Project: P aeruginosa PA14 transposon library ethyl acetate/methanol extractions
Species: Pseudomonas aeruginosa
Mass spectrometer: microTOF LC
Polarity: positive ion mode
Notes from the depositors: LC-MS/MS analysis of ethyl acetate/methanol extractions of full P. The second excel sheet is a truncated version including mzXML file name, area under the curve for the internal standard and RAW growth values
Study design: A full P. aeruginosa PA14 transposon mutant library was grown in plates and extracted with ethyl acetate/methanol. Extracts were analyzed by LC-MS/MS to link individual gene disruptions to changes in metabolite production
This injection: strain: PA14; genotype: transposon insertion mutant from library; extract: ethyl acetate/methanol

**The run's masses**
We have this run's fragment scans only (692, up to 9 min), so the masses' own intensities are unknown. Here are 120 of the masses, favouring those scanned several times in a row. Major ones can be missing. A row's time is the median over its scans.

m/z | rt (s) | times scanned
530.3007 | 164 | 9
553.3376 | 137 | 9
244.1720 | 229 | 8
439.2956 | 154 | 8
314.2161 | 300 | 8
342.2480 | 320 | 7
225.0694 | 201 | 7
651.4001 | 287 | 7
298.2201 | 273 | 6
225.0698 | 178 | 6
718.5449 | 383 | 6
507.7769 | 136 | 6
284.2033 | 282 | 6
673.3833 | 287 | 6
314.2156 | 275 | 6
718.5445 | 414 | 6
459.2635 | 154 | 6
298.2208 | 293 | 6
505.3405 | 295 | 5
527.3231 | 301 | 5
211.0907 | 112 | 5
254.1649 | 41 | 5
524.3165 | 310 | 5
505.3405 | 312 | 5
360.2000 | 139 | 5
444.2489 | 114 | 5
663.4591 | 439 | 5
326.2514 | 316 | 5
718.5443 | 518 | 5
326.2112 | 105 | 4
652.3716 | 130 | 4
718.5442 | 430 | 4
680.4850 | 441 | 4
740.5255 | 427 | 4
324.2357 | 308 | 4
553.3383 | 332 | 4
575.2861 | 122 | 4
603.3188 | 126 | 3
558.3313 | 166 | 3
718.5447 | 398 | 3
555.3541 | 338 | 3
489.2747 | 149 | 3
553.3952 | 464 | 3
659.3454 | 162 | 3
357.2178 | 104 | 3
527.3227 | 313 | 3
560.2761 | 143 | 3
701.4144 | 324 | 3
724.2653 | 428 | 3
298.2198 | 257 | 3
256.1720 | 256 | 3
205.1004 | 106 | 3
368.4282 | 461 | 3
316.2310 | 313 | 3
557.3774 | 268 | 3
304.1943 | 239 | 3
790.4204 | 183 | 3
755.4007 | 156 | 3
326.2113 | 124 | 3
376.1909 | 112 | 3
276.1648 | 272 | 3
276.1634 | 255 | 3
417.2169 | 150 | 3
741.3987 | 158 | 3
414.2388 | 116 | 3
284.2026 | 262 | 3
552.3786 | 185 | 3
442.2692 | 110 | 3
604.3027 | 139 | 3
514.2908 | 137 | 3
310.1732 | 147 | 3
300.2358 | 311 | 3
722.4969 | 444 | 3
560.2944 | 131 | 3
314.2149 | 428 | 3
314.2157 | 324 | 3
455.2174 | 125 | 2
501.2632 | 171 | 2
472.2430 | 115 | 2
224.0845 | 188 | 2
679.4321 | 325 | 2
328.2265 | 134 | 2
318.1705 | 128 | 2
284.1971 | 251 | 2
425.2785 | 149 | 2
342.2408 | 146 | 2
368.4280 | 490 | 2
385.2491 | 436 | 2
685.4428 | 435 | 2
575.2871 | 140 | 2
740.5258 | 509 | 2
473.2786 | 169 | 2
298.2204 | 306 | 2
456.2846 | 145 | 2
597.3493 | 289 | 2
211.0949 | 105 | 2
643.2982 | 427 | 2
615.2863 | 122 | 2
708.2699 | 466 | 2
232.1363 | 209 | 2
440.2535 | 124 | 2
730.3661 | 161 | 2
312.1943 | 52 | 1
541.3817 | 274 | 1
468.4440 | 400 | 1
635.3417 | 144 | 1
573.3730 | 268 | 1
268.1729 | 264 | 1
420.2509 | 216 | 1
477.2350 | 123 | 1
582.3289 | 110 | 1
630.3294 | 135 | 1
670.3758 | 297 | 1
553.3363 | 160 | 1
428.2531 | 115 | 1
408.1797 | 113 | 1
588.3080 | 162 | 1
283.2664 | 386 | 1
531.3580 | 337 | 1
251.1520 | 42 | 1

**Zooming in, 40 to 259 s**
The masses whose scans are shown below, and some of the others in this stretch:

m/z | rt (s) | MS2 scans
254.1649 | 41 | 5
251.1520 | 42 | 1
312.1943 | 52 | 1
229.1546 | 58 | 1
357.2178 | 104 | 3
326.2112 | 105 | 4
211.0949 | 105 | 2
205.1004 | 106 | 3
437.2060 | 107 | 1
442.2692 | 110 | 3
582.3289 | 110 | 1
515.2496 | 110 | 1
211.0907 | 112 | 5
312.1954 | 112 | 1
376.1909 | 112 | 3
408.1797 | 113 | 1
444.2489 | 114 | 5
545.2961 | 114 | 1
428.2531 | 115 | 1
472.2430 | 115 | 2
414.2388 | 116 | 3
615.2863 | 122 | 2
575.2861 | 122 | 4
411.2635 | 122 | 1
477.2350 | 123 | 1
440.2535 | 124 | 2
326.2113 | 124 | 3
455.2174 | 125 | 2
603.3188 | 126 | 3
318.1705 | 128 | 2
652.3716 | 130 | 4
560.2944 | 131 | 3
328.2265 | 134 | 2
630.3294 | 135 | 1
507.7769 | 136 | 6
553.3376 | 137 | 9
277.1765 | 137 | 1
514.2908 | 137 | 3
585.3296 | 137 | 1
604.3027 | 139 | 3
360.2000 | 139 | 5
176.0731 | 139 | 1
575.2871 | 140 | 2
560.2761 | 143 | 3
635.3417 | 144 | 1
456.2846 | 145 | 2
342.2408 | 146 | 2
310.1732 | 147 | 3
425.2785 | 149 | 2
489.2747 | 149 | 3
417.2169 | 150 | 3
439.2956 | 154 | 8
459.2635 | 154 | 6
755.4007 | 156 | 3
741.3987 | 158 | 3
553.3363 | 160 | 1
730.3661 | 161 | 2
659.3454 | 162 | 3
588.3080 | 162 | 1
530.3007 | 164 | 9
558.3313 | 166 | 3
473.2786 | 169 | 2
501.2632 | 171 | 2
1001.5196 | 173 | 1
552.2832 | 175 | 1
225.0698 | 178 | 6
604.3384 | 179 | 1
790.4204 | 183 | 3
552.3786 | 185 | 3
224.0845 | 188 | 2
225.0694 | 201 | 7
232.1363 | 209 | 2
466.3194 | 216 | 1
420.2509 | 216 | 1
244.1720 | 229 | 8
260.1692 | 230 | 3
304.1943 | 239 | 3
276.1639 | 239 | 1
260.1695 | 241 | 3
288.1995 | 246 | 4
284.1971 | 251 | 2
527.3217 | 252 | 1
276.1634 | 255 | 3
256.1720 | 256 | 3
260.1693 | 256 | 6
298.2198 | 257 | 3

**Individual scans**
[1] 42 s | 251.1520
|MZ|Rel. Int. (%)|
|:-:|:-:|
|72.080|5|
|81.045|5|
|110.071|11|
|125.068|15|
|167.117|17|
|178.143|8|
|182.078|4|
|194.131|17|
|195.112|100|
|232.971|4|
Ion C12H19N4O2+, likely [M+H]+ of C12H18N4O2; structure open. Class: Carboxylic acids and derivatives. A better scan would help confirm this.
Fragment ions: 72.080 = C4H10N+; 81.045 = C4H5N2+; 110.071 = C5H8N3+; 167.117 = C9H15N2O+ (loss of C3H4N2O); 195.112 = C10H15N2O2+ (loss of C2H4N2)
Candidates for C12H18N4O2 [M+H]+, with the chance of each: Cyclo(histidyl-leucyl), CC(C)CC1NC(=O)C(Cc2cnc[nH]2)NC1=O: 0.27; none of these: 0.73

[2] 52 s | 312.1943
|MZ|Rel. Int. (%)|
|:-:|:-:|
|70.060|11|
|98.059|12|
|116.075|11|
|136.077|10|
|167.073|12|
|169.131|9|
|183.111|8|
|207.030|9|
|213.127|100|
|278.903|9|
[M+H]+ of C15H25N3O4; a weak lead is Val-pro-pro, CC(C)C(N)C(=O)N1CCCC1C(=O)N1CCCC1C(=O)O or something close to it. A better scan would help confirm this.
Fragment ions: 98.059 = C5H8NO+; 136.077 = C8H10NO+; 183.111 = C9H15N2O2+

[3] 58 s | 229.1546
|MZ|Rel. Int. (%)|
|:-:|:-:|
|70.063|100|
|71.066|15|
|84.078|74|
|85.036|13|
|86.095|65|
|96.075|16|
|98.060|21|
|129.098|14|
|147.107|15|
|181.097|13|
Ion formula probably C11H21N2O3+.

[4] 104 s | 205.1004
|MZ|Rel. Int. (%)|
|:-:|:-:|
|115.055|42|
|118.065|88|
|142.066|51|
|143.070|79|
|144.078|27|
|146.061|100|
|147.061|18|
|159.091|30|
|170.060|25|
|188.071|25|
[M+H]+ of C11H12N2O2; best candidate, uncertain: Tryptophan, NC(Cc1c[nH]c2ccccc12)C(=O)O.
Fragment ions: 115.055 = C9H7+ (loss of C2H6N2O2); 118.065 = C8H8N+ (loss of C3H5NO2); 142.066 = C10H8N+ (loss of CH5NO2); 146.061 = C9H8NO+ (loss of C2H5NO); 159.091 = C10H11N2+ (loss of CH2O2); 170.060 = C11H8NO+ (loss of H2O + NH3); 188.071 = C11H10NO2+ (loss of NH3)
Candidates for C11H12N2O2 [M+H]+, with the chance of each: Tryptophan, NC(Cc1c[nH]c2ccccc12)C(=O)O: 0.69; none of these: 0.31

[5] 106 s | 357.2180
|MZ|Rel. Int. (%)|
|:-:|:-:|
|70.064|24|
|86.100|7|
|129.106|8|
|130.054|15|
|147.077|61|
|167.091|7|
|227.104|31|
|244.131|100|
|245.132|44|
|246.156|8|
Ion formula probably C16H29N4O5+. A better scan would help confirm this.
Fragment ions: 70.064 = C4H8N+; 147.077 = C5H11N2O3+; 167.091 = C6H15O5+
Candidates for C16H28N4O5 [M+H]+, with the chance of each: Ile-Pro-Gln, CCC(C)C(N)C(=O)N1CCCC1C(=O)NC(CCC(N)=O)C(=O)O: 0.08; Leu-Pro-Gln, CC(C)CC(N)C(=O)N1CCCC1C(=O)NC(CCC(N)=O)C(=O)O: 0.05; none of these: 0.87

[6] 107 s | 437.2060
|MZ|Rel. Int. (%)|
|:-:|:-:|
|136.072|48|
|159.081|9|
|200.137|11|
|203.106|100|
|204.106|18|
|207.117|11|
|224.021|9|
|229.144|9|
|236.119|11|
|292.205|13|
Ion C20H29N4O7+, likely [M+H]+ of C20H28N4O7; structure open. A better scan would help confirm this.
Fragment ions: 136.072 = C3H10N3O3+; 159.081 = C11H11O+; 200.137 = C9H18N3O2+; 203.106 = C13H15O2+; 207.117 = C16H15+; 224.021 = C9H6NO6+; 236.119 = C15H14N3+; 292.205 = C16H26N3O2+
Candidates for C20H28N4O7 [M+H]+, with the chance of each: CC(NC(=O)C(N)Cc1ccc(O)cc1)C(=O)N1CCCC1C(=O)NC(CO)C(=O)O (in silico): 0.08; CC(N)C(=O)NC(Cc1ccc(O)cc1)C(=O)N1CCCC1C(=O)NC(CO)C(=O)O (in silico): 0.05; none of these: 0.87

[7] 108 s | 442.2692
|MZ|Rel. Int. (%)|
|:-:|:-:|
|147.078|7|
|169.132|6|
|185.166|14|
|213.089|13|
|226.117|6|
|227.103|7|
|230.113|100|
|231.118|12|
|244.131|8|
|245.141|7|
Ion C20H36N5O6+, likely [M+H]+ of C20H35N5O6; structure open.
Fragment ions: 185.166 = C10H21N2O+; 227.103 = C10H15N2O4+; 230.113 = C9H16N3O4+; 244.131 = C10H18N3O4+
Candidates for C20H35N5O6 [M+H]+, with the chance of each: CCC(C)C(N)C(=O)NC(C(=O)N1CCCC1C(=O)NC(CC(N)=O)C(=O)O)C(C)C (in silico): 0.06; CC(C)CC(N)C(=O)NC(C(=O)N1CCCC1C(=O)NC(CC(N)=O)C(=O)O)C(C)C (in silico): 0.04; none of these: 0.90

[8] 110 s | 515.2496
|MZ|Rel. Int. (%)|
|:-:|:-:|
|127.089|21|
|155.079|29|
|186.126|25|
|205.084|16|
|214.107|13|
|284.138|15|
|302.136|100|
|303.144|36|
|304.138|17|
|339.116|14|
Ion C21H35N6O9+, likely [M+H]+ of C21H34N6O9; structure open. Class: Carboxylic acids and derivatives. A better scan would help confirm this.
Fragment ions: 186.126 = C13H16N+; 284.138 = C11H18N5O4+
Candidates for C21H34N6O9 [M+H]+, with the chance of each: CC(C)C(NC(=O)C(N)CC(N)=O)C(=O)N1CCCC1C(=O)NCC(=O)NC(CCC(=O)O)C(=O)O (in silico): 0.17; none of these: 0.83

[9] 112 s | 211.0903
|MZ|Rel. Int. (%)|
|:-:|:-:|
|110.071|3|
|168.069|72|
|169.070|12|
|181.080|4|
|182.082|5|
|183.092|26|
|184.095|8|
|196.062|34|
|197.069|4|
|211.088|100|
[M+H]+ of C13H10N2O, probably Pyocyanin, C[n+]1c2ccccc2nc2c([O-])cccc21. Class: Diazanaphthalenes.
Fragment ions: 183.092 = C12H11N2+ (loss of CO); 197.069 = C12H9N2O+ (loss of CH2); 211.088 = precursor
Candidates for C13H10N2O [M+H]+, with the chance of each: Pyocyanin, C[n+]1c2ccccc2nc2c([O-])cccc21: 0.90; none of these: 0.10

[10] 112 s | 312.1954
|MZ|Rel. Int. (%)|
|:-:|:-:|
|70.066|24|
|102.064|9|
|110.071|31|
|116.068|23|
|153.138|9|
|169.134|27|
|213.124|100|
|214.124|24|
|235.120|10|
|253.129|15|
[M+H]+ of C15H25N3O4; a weak lead is Val-pro-pro, CC(C)C(N)C(=O)N1CCCC1C(=O)N1CCCC1C(=O)O or something close to it. A better scan would help confirm this.
Fragment ions: 70.066 = C4H8N+; 110.071 = C5H8N3+; 153.138 = C9H17N2+; 169.134 = C9H17N2O+; 213.124 = C10H17N2O3+ (loss of C5H9NO); 214.124 = C14H16NO+
Candidates for C15H25N3O4 [M+H]+, with the chance of each: Val-pro-pro, CC(C)C(N)C(=O)N1CCCC1C(=O)N1CCCC1C(=O)O: 0.27; CCCC(N)C(=O)N1CCCC1C(=O)N1CCCC1C(=O)O (in silico): 0.03; none of these: 0.70

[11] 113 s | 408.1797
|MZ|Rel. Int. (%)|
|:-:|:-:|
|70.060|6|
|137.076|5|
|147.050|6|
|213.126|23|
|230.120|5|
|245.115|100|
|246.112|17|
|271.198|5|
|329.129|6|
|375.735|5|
[M+H]+ of C19H25N3O7; a weak lead is Tyr-Pro-Glu, NC(Cc1ccc(O)cc1)C(=O)N1CCCC1C(=O)NC(CCC(=O)O)C(=O)O or something close to it. A better scan would help confirm this.
Fragment ions: 213.126 = C15H17O+; 230.120 = C14H16NO2+; 246.112 = C14H16NO3+

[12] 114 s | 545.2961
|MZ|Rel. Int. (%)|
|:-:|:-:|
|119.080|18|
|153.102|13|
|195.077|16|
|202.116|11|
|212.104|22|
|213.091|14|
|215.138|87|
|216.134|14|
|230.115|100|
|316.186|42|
Ion C23H41N6O9+, likely [M+H]+ of C23H40N6O9; structure open. Class: Carboxylic acids and derivatives. A better scan would help confirm this.
Fragment ions: 153.102 = C8H13N2O+; 195.077 = C9H11N2O3+; 212.104 = C9H14N3O3+; 215.138 = C10H19N2O3+; 216.134 = C9H18N3O3+; 230.115 = C9H16N3O4+
Candidates for C23H40N6O9 [M+H]+, with the chance of each: CC(C)C(NC(=O)C1CCCN1C(=O)C(NC(=O)C(CCC(N)=O)NC(=O)C(N)C(C)O)C(C)O)C(=O)O (in silico): 0.15; none of these: 0.85

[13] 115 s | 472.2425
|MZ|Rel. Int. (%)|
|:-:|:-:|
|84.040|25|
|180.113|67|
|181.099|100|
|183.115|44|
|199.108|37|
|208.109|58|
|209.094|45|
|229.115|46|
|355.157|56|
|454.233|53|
Ion formula probably C20H34N5O8+. A better scan would help confirm this.
Fragment ions: 180.113 = C9H14N3O+; 181.099 = C9H13N2O2+; 183.115 = C9H15N2O2+; 199.108 = C9H15N2O3+; 208.109 = C10H14N3O2+; 229.115 = C5H17N4O6+; 355.157 = C15H23N4O6+; 454.233 = C20H32N5O7+ (loss of H2O)

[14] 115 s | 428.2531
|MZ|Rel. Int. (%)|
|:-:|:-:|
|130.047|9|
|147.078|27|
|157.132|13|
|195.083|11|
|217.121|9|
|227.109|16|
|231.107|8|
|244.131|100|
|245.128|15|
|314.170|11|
Ion C19H34N5O6+, likely [M+H]+ of C19H33N5O6; structure open. Class: Polypeptides. A better scan would help confirm this.
Fragment ions: 147.078 = C5H11N2O3+; 157.132 = C8H17N2O+; 227.109 = C15H15O2+; 231.107 = C8H15N4O4+; 244.131 = C10H18N3O4+; 314.170 = C14H24N3O5+
Candidates for C19H33N5O6 [M+H]+, with the chance of each: CCC(C)C(NC(=O)C(C)N)C(=O)N1CCCC1C(=O)NC(CCC(N)=O)C(=O)O (in silico): 0.11; CC(C)CC(NC(=O)C(C)N)C(=O)N1CCCC1C(=O)NC(CCC(N)=O)C(=O)O (in silico): 0.07; none of these: 0.82

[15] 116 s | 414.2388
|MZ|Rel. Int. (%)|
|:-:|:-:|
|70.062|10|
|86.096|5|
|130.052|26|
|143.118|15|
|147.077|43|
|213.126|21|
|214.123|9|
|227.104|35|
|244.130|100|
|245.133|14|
Ion formula probably C18H32N5O6+. A better scan would help confirm this.
Fragment ions: 86.096 = C5H12N+; 130.052 = C5H8NO3+; 143.118 = C7H15N2O+; 147.077 = C5H11N2O3+; 214.123 = C14H16NO+; 227.104 = C10H15N2O4+; 244.130 = C10H18N3O4+

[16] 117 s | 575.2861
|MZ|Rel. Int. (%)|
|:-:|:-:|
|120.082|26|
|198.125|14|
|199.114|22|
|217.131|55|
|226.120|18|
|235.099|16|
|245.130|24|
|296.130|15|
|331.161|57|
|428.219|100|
[M+H]+ of C27H38N6O8; a weak lead is NC(=O)CCC(NC(=O)C1CCCN1C(=O)C1CCCN1C(=O)C(N)Cc1ccccc1)C(=O)NC(CO)C(=O)O or something close to it. Class: Polypeptides. A better scan would help confirm this.
Fragment ions: 120.082 = C8H10N+; 217.131 = C8H17N4O3+; 226.120 = C10H16N3O3+; 235.099 = C14H11N4+; 296.130 = C18H18NO3+; 428.219 = C23H30N3O5+

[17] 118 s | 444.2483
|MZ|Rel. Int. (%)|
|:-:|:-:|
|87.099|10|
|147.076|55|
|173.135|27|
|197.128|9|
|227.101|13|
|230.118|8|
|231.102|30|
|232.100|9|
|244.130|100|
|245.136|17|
Ion C19H34N5O7+, likely [M+H]+ of C19H33N5O7; structure open. A better scan would help confirm this.
Fragment ions: 147.076 = C5H11N2O3+; 197.128 = C10H17N2O2+; 227.101 = C10H15N2O4+; 230.118 = C14H16NO2+; 231.102 = C14H15O3+; 244.130 = C10H18N3O4+
Candidates for C19H33N5O7 [M+H]+, with the chance of each: CC(C)C(NC(=O)C(N)C(C)O)C(=O)N1CCCC1C(=O)NC(CCC(N)=O)C(=O)O (in silico): 0.07; CCC(C)C(NC(=O)C(N)CO)C(=O)N1CCCC1C(=O)NC(CCC(N)=O)C(=O)O (in silico): 0.05; none of these: 0.88

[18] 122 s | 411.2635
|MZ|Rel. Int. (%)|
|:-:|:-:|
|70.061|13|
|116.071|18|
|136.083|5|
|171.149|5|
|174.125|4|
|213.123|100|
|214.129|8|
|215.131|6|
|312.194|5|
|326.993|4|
[M+H]+ of C20H34N4O5; a weak lead is CC(C)C(N)C(=O)NC(C(=O)N1CCCC1C(=O)N1CCCC1C(=O)O)C(C)C or something close to it.
Fragment ions: 116.071 = C5H10NO2+; 171.149 = C9H19N2O+; 213.123 = C10H17N2O3+

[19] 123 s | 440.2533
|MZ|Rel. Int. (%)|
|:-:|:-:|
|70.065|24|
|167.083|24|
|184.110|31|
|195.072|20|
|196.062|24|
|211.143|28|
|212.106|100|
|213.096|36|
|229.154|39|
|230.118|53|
Ion C20H34N5O6+, likely [M+H]+ of C20H33N5O6; structure open. A better scan would help confirm this.
Fragment ions: 70.065 = C4H8N+; 167.083 = C8H11N2O2+; 195.072 = C4H11N4O5+; 211.143 = C11H19N2O2+; 212.106 = C14H14NO+; 229.154 = C11H21N2O3+; 230.118 = C14H16NO2+
Candidates for C20H33N5O6 [M+H]+, with the chance of each: CCC(C)C(N)C(=O)N1CCCC1C(=O)NC(CC(N)=O)C(=O)N1CCCC1C(=O)O (in silico): 0.05; CC(C)CC(N)C(=O)N1CCCC1C(=O)NC(CC(N)=O)C(=O)N1CCCC1C(=O)O (in silico): 0.05; none of these: 0.90

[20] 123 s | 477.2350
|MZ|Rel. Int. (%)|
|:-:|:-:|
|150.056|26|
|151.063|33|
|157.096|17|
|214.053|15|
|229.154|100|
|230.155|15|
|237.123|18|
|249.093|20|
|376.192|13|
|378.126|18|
Ion C20H37N4O7S+, likely [M+H]+ of C20H36N4O7S; structure open. A better scan would help confirm this.
Fragment ions: 150.056 = C8H8NO2+; 157.096 = C7H13N2O2+; 214.053 = C9H12NO3S+; 229.154 = C11H21N2O3+; 237.123 = C12H17N2O3+; 376.192 = C16H30N3O5S+

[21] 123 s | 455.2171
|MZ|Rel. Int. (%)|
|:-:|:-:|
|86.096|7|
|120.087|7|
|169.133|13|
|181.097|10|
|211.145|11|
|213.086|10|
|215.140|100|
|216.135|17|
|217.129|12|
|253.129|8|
Ion C20H31N4O8+, likely [M+H]+ of C20H30N4O8; structure open. A better scan would help confirm this.
Fragment ions: 86.096 = C5H12N+; 169.133 = C9H17N2O+; 181.097 = C9H13N2O2+; 211.145 = C11H19N2O2+; 213.086 = C9H13N2O4+; 215.140 = C10H19N2O3+; 216.135 = C9H18N3O3+; 217.129 = C8H17N4O3+
Candidates for C20H30N4O8 [M+H]+, with the chance of each: CC(C)C(NC(=O)C1CCCN1C(=O)C(CCC(=O)O)NC(=O)C1CCC(=O)N1)C(=O)O (in silico): 0.13; none of these: 0.87

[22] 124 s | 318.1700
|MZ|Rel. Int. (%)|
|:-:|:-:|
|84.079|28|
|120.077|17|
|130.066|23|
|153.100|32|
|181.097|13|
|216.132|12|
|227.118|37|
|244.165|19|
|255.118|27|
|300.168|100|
Ion formula probably C18H24NO4+. A better scan would help confirm this. Some main peaks are unassigned, so the spectrum may be mixed.

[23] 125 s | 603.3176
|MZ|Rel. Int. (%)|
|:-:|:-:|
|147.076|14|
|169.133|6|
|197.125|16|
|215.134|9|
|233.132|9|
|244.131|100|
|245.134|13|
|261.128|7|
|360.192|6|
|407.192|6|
Likely CC(C)C(N)C(=O)N1CCCC1C(=O)NC(Cc1ccc(O)cc1)C(=O)N1CCCC1C(=O)NC(CCC(N)=O)C(=O)O or a close isomer (C29H42N6O8, [M+H]+). Class: Polypeptides.
Fragment ions: 147.076 = C5H11N2O3+; 169.133 = C9H17N2O+; 197.125 = C5H17N4O4+; 233.132 = C18H17+

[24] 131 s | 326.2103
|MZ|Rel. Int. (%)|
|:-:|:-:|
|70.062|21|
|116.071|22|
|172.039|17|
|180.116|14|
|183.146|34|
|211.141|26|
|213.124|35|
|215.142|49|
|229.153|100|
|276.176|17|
Ion formula probably C16H28N3O4+. A better scan would help confirm this.
Fragment ions: 116.071 = C5H10NO2+; 172.039 = C10H6NO2+; 213.124 = C10H17N2O3+; 215.142 = C15H19O+; 229.153 = C11H21N2O3+ (loss of C5H7NO)
Candidates for C16H27N3O4 [M+H]+, with the chance of each: Pro-Ile-Pro, CCC(C)C(NC(=O)C1CCCN1)C(=O)N1CCCC1C(=O)O: 0.11; Ile-Pro-Pro, CCC(C)C(N)C(=O)N1CCCC1C(=O)N1CCCC1C(=O)O: 0.09; Pro-Leu-Pro, CC(C)CC(NC(=O)C1CCCN1)C(=O)N1CCCC1C(=O)O: 0.08; Leu-Pro-Pro, CC(C)CC(N)C(=O)N1CCCC1C(=O)N1CCCC1C(=O)O: 0.06; Pro-Pro-Ile, CCC(C)C(NC(=O)C1CCCN1C(=O)C1CCCN1)C(=O)O: 0.03; none of these: 0.63

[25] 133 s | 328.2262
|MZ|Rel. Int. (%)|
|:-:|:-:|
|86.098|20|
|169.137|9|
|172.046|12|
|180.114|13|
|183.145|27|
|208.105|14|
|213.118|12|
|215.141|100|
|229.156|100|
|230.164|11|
Ion C16H30N3O4+, likely [M+H]+ of C16H29N3O4; structure open. A better scan would help confirm this.
Fragment ions: 86.098 = C5H12N+; 180.114 = C9H14N3O+; 229.156 = C11H21N2O3+ (loss of C5H9NO); 230.164 = C14H20N3+
Candidates for C16H29N3O4 [M+H]+, with the chance of each: Ile-Pro-Val, CCC(C)C(N)C(=O)N1CCCC1C(=O)NC(C(=O)O)C(C)C: 0.24; CCC(C)C(NC(=O)C1CCCN1C(=O)C(N)C(C)C)C(=O)O: 0.09; Leu-Pro-Val, CC(C)CC(N)C(=O)N1CCCC1C(=O)NC(C(=O)O)C(C)C: 0.06; Diprotin B, CC(C)CC(NC(=O)C1CCCN1C(=O)C(N)C(C)C)C(=O)O: 0.04; none of these: 0.57

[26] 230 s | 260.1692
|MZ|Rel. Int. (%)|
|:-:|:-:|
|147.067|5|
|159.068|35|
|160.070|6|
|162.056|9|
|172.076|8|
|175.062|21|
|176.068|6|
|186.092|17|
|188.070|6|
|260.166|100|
Probably not a sample metabolite as such: calcium adduct ion, CaC15H26N+.

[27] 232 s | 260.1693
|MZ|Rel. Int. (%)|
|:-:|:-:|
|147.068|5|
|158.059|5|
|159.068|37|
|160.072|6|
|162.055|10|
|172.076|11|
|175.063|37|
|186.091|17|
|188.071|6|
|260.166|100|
Probably not a sample metabolite as such: calcium adduct ion, CaC15H26N+.

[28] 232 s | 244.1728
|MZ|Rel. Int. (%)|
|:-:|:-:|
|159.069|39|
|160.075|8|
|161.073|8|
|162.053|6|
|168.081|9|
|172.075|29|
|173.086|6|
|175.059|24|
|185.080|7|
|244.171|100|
Ion C16H22NO+, likely [M+H]+ of C16H21NO; structure open.

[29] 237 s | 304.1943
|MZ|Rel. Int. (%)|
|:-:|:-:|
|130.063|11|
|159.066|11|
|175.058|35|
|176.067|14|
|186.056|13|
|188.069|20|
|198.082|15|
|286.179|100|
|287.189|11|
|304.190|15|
Ion formula probably C18H26NO3+. A better scan would help confirm this.
Fragment ions: 188.069 = C11H10NO2+; 286.179 = C18H24NO2+ (loss of H2O); 304.190 = precursor

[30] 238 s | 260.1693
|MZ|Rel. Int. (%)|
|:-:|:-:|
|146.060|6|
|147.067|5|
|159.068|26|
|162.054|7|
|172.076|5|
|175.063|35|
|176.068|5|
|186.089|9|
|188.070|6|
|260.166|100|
Probably not a sample metabolite as such: calcium adduct ion, CaC15H26N+.

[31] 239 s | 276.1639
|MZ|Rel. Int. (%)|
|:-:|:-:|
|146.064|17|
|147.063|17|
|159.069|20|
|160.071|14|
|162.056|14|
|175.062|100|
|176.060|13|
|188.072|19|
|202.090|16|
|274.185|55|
Probably not a sample metabolite as such: calcium adduct ion, CaC15H26NO+. A better scan would help confirm this.

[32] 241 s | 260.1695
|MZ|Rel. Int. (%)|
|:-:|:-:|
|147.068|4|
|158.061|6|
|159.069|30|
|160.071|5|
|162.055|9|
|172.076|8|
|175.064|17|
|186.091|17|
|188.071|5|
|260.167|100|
Probably not a sample metabolite as such: calcium adduct ion, CaC15H26N+.

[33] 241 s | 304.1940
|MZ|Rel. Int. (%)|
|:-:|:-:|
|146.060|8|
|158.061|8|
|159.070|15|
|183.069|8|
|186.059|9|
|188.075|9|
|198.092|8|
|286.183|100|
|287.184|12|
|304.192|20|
Ion formula probably C18H26NO3+. A better scan would help confirm this.
Fragment ions: 146.060 = C9H8NO+; 158.061 = C10H8NO+; 286.183 = C18H24NO2+ (loss of H2O)

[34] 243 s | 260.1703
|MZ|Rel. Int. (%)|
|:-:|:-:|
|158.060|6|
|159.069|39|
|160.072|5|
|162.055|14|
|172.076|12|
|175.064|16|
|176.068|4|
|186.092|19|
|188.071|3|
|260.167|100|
Probably not a sample metabolite as such: calcium adduct ion, CaC15H26N+.

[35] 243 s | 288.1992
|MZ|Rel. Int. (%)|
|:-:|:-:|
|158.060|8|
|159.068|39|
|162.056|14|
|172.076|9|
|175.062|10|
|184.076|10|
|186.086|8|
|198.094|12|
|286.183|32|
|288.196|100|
Ion formula probably C18H26NO2+.
Fragment ions: 158.060 = C10H8NO+; 162.056 = C9H8NO2+; 172.076 = C11H10NO+; 288.196 = precursor

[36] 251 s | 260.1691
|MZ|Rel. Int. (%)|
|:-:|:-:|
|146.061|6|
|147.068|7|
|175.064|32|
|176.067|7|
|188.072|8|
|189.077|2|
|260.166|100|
Ion C16H22NO2+, likely [M+H]+ of C16H21NO2; structure open.
Fragment ions: 146.061 = C9H8NO+; 188.072 = C11H10NO2+ (loss of C5H12); 260.166 = precursor
Candidates for C16H21NO2 [M+H]+, with the chance of each: 2-heptyl-3-hydroxy-4(1H)-Quinolone, CCCCCCCc1nc2ccccc2c(O)c1O: 0.25; none of these: 0.75

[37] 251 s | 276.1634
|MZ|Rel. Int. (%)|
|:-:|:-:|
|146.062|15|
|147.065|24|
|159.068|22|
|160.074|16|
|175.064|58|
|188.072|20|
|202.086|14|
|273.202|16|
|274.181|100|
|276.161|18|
Probably not a sample metabolite as such: calcium adduct ion, CaC15H26NO+. A better scan would help confirm this.

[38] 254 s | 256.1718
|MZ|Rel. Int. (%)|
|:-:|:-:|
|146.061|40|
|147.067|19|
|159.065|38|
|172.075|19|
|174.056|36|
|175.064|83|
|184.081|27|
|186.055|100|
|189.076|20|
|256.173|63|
Probably not a sample metabolite as such: calcium adduct ion, CaC13H28O2+.

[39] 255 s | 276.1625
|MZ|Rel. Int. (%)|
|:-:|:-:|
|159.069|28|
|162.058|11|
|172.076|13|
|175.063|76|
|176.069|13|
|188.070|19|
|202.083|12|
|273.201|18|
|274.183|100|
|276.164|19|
Ion formula probably C16H22NO3+. A better scan would help confirm this.

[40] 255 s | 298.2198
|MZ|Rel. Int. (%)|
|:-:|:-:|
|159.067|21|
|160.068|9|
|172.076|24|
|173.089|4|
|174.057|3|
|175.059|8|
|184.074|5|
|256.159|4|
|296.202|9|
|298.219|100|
Ion formula probably C20H28NO+. A better scan would help confirm this.

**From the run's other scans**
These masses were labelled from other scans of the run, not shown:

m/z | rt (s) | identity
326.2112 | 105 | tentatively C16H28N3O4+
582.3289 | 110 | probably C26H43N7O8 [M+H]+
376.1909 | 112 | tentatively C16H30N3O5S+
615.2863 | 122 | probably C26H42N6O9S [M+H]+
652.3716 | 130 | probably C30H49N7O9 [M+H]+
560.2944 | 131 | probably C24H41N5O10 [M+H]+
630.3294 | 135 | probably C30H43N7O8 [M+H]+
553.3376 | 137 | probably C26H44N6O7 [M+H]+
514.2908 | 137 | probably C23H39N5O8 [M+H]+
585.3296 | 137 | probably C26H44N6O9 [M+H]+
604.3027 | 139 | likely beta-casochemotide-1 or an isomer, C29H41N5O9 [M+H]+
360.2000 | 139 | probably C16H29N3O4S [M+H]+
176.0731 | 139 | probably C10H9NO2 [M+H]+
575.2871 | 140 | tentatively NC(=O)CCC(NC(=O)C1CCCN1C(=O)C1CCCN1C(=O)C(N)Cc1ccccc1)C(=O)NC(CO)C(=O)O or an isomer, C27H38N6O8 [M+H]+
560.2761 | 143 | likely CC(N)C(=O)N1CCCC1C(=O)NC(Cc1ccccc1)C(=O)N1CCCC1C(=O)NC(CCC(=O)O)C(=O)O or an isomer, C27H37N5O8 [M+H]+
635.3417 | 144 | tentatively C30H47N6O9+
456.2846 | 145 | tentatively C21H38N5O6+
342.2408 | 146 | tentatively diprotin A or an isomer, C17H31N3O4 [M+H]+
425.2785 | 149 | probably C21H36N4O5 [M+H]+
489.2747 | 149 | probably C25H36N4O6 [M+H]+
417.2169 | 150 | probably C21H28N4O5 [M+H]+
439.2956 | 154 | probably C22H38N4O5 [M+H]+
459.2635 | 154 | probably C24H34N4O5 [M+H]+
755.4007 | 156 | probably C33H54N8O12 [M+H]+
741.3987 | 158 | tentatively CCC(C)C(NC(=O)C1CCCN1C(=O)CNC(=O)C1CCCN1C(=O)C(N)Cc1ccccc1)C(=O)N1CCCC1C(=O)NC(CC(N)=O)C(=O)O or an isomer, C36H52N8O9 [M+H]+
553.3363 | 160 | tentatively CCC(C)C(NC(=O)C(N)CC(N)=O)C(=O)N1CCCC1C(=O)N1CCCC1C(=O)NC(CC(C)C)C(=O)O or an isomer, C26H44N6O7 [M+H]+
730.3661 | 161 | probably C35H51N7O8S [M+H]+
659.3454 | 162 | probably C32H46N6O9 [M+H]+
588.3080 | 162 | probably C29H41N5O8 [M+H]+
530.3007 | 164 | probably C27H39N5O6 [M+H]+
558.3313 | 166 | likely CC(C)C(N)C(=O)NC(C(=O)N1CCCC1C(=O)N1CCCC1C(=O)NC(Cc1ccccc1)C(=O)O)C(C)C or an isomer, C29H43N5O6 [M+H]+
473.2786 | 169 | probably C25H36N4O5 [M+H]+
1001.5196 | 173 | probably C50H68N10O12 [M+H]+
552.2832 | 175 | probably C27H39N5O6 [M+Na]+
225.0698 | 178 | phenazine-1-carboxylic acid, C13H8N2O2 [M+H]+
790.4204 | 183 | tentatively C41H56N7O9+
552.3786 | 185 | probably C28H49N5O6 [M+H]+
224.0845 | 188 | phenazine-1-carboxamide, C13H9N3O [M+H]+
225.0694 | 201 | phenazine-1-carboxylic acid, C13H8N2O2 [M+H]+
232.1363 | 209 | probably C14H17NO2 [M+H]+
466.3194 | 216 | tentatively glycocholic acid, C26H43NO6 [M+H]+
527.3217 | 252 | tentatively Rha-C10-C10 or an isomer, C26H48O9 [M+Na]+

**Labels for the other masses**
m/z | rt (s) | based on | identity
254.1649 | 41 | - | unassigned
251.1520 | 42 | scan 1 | probably C12H18N4O2 [M+H]+
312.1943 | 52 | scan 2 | tentatively Val-pro-pro or an isomer, C15H25N3O4 [M+H]+
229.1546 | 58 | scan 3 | tentatively C11H21N2O3+
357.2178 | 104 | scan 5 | tentatively C16H29N4O5+
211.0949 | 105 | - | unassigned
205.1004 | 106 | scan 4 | tentatively Tryptophan, C11H12N2O2 [M+H]+
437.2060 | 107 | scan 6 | probably C20H28N4O7 [M+H]+
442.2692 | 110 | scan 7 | probably C20H35N5O6 [M+H]+
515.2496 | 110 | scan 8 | probably C21H34N6O9 [M+H]+
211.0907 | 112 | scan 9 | likely Pyocyanin, C13H10N2O [M+H]+
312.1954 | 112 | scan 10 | tentatively Val-pro-pro or an isomer, C15H25N3O4 [M+H]+
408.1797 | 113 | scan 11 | tentatively Tyr-Pro-Glu or an isomer, C19H25N3O7 [M+H]+
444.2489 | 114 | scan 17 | probably C19H33N5O7 [M+H]+
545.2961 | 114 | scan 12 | probably C23H40N6O9 [M+H]+
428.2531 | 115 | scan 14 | probably C19H33N5O6 [M+H]+
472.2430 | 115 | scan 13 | tentatively C20H34N5O8+
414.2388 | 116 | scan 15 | tentatively C18H32N5O6+
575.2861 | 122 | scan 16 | tentatively NC(=O)CCC(NC(=O)C1CCCN1C(=O)C1CCCN1C(=O)C(N)Cc1ccccc1)C(=O)NC(CO)C(=O)O or an isomer, C27H38N6O8 [M+H]+
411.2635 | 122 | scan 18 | tentatively CC(C)C(N)C(=O)NC(C(=O)N1CCCC1C(=O)N1CCCC1C(=O)O)C(C)C or an isomer, C20H34N4O5 [M+H]+
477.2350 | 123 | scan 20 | probably C20H36N4O7S [M+H]+
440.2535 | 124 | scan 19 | probably C20H33N5O6 [M+H]+
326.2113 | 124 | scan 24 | tentatively C16H28N3O4+
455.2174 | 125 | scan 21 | probably C20H30N4O8 [M+H]+
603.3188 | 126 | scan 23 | likely CC(C)C(N)C(=O)N1CCCC1C(=O)NC(Cc1ccc(O)cc1)C(=O)N1CCCC1C(=O)NC(CCC(N)=O)C(=O)O or an isomer, C29H42N6O8 [M+H]+
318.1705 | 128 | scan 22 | tentatively C18H24NO4+ (the spectrum may be mixed)
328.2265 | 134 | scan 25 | probably C16H29N3O4 [M+H]+
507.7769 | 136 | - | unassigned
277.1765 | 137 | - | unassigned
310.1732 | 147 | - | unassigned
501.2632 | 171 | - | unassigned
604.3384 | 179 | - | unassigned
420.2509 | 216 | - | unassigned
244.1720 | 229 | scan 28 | probably C16H21NO [M+H]+
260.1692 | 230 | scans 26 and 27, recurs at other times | probably a calcium adduct ion (perhaps background, or a peak's tail)
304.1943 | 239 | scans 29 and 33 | tentatively C18H26NO3+
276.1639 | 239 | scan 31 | probably a calcium adduct ion
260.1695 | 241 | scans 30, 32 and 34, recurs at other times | probably a calcium adduct ion (perhaps background, or a peak's tail)
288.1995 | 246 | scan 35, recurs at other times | tentatively C18H26NO2+ (perhaps background, or a peak's tail)
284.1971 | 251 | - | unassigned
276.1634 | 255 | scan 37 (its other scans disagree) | probably a calcium adduct ion
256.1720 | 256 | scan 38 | probably a calcium adduct ion
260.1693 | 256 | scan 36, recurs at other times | probably C16H21NO2 [M+H]+ (perhaps background, or a peak's tail)
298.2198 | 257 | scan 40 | tentatively C20H28NO+